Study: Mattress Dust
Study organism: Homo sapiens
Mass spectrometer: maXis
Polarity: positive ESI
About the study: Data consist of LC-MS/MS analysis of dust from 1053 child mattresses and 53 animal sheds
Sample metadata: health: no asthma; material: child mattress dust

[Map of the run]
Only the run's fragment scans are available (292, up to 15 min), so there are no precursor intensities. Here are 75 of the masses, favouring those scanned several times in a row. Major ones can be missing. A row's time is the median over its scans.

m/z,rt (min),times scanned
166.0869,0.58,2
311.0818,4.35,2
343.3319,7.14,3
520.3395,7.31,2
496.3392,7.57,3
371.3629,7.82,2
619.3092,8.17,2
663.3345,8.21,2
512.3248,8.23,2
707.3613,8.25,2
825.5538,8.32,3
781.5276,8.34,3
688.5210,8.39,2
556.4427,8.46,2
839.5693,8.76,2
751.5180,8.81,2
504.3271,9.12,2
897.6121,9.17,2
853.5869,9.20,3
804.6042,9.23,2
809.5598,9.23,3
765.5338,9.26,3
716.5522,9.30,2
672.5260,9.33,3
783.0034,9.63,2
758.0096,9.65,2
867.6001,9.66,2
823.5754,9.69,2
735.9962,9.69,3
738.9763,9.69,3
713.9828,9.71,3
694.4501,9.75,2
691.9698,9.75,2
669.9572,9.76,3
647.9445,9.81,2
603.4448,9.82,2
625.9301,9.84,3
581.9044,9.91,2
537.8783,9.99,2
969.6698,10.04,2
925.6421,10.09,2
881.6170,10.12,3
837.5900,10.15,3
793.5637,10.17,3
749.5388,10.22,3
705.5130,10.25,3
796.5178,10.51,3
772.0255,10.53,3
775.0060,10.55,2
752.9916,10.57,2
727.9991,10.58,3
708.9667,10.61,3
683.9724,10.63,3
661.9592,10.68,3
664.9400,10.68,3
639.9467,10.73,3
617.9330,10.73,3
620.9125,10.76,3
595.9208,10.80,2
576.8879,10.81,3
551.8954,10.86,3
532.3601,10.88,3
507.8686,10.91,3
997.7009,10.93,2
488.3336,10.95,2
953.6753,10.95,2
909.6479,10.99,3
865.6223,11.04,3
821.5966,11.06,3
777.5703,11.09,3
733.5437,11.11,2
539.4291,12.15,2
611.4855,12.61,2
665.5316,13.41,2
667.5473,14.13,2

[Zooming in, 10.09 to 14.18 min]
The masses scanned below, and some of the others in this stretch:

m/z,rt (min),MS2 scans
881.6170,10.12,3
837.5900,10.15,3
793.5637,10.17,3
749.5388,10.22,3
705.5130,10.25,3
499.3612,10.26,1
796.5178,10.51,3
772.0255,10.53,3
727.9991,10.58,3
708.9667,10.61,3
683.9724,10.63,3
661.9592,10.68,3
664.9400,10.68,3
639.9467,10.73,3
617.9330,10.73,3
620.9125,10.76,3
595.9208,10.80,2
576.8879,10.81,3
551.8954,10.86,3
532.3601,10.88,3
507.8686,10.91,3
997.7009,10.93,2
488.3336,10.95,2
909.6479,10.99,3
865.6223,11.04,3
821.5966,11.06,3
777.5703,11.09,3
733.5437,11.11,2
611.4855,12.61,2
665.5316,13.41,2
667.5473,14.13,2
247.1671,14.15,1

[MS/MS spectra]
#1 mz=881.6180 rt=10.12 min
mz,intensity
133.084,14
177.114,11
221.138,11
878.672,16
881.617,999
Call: The ion is C44H90NaO15+. Another ion of the same compound would help confirm this. Estimated probability 0.91.
Fragment ions: 881.617 = C44H90NaO15+ precursor; 221.138 = C10H21O5+

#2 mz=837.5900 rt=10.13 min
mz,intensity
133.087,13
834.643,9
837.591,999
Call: Ion C42H86NaO14+, likely [M+Na]+ of C42H86O14; structure open. Another ion of the same compound would help confirm this. Estimated probability 0.76.

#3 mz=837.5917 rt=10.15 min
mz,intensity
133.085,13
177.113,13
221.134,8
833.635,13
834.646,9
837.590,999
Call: Ion C42H86NaO14+, likely [M+Na]+ of C42H86O14; structure open. Another ion of the same compound would help confirm this. Estimated probability 0.76.
Fragment ions: 837.590 = C42H86NaO14+ precursor; 221.134 = C17H17+

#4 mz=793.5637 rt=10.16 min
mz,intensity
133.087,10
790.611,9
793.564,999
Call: [M+Na]+ of C40H82O13; a weak lead is CCCCCCCCCCCCCCCCOCCOCCOCCOCCOCCOCCOCCOCCOCCOCCOCCOCCO or something close to it. Another ion of the same compound would help confirm this. Estimated probability 0.51.

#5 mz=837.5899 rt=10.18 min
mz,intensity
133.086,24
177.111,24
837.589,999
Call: Ion C42H86NaO14+, likely [M+Na]+ of C42H86O14; structure open. Another ion of the same compound would help confirm this. Estimated probability 0.75.

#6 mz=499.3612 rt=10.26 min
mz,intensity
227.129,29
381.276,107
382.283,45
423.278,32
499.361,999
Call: Ion C26H52NaO7+, likely [M+Na]+ of C26H52O7; structure open. Estimated probability 0.74. Class: Fatty Acyls. A better scan would help confirm this.
Fragment ions: 499.361 = C26H52NaO7+ precursor; 227.129 = C12H19O4+
Chance of each structure for C26H52O7 [M+Na]+: CCCCCCCCCCCCCCCC(=O)OCCOCCOCCOCCOCCO: 33%; CCCCCCCCOCCOCCOCCOCCOCCOC(=O)CCCCCCC: 5%; other: 62%

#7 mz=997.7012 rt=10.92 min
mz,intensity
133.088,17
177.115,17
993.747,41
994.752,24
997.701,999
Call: Tentative composition C50H102NaO17+. Another ion of the same compound would help confirm this.

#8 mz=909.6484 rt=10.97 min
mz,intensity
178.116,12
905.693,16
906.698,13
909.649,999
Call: Tentative composition C46H94NaO15+. Another ion of the same compound would help confirm this.

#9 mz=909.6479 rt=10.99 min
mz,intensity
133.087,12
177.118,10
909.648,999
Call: Ion C46H94NaO15+, likely [M+Na]+ of C46H94O15; structure open. Another ion of the same compound would help confirm this. Estimated probability 0.73.

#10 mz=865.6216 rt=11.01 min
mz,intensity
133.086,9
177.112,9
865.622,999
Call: Tentative composition C44H90NaO14+. Another ion of the same compound would help confirm this. Estimated probability 0.71.

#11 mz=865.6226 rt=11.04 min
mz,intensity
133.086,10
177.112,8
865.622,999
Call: Tentative composition C44H90NaO14+. Another ion of the same compound would help confirm this. Estimated probability 0.72.

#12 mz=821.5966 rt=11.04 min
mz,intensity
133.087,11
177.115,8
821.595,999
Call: Tentative composition C42H86NaO13+. Estimated probability 0.64.
Chance of each structure for C42H86O13 [M+Na]+: CCCCCCCCCCCCCCCCCCOCCOCCOCCOCCOCCOCCOCCOCCOCCOCCOCCOCCO: 23%; CCCCCCCCCCCCOCC(C)OCC(C)OCC(C)OCC(C)OCC(C)OCC(C)OCCOCCOCCOCCOCCOCCO: 14%; other: 63%

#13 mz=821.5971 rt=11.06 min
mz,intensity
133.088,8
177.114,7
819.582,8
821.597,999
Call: Tentative composition C42H86NaO13+. A better scan would help confirm this.

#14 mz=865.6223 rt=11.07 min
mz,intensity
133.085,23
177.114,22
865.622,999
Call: Tentative composition C44H90NaO14+. Another ion of the same compound would help confirm this. Estimated probability 0.72.

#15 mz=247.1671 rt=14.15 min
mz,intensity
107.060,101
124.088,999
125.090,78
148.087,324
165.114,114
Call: Tentative composition C12H19N6+. Estimated probability 0.74.
Fragment ions: 165.114 = C8H13N4+ (loss of C4H6N2); 148.087 = C8H10N3+ (loss of C4H9N3); 124.088 = C6H10N3+; 107.060 = C6H7N2+

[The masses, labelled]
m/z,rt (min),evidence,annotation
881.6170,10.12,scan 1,"probably C44H90NaO15+, in a PEG-type series, so probably a contaminant"
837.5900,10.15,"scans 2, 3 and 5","probably C42H86O14 [M+Na]+, in a PEG-type series, so probably a contaminant"
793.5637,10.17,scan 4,"tentatively CCCCCCCCCCCCCCCCOCCOCCOCCOCCOCCOCCOCCOCCOCCOCCOCCOCCO or an isomer, C40H82O13 [M+Na]+, usually a lab contaminant"
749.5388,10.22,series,"likely an ethoxylated polymer, one of a series 44.026 Da apart in neutral mass"
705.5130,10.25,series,"likely an ethoxylated polymer, one of a series 44.026 Da apart in neutral mass"
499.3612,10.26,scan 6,probably C26H52O7 [M+Na]+
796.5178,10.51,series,"likely an ethoxylated polymer, one of a series 44.026 Da apart in neutral mass"
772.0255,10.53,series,"likely an ethoxylated polymer, one of a series 44.026 Da apart in neutral mass"
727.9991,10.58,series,"likely an ethoxylated polymer, one of a series 44.026 Da apart in neutral mass"
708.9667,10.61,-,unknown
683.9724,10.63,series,"likely an ethoxylated polymer, one of a series 44.026 Da apart in neutral mass"
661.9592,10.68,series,"likely an ethoxylated polymer, one of a series 44.026 Da apart in neutral mass"
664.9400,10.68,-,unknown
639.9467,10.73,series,"likely an ethoxylated polymer, one of a series 44.026 Da apart in neutral mass"
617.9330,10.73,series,"likely an ethoxylated polymer, one of a series 44.026 Da apart in neutral mass"
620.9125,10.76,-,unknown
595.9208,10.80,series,"likely an ethoxylated polymer, one of a series 44.026 Da apart in neutral mass"
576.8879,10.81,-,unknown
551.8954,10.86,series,"likely an ethoxylated polymer, one of a series 44.026 Da apart in neutral mass"
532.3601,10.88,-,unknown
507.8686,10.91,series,"likely an ethoxylated polymer, one of a series 44.026 Da apart in neutral mass"
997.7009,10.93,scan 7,"tentatively C50H102NaO17+, in a PEG-type series, so probably a contaminant"
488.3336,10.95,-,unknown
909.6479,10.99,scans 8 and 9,"probably C46H94O15 [M+Na]+, in a PEG-type series, so probably a contaminant"
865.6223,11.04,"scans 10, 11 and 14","tentatively C44H90NaO14+, in a PEG-type series, so probably a contaminant"
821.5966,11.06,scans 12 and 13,"tentatively C42H86NaO13+, in a PEG-type series, so probably a contaminant"
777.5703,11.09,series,"likely an ethoxylated polymer, one of a series 44.026 Da apart in neutral mass"
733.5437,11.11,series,"likely an ethoxylated polymer, one of a series 44.026 Da apart in neutral mass"
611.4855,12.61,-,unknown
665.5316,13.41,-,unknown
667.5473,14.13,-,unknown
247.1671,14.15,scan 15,tentatively C12H19N6+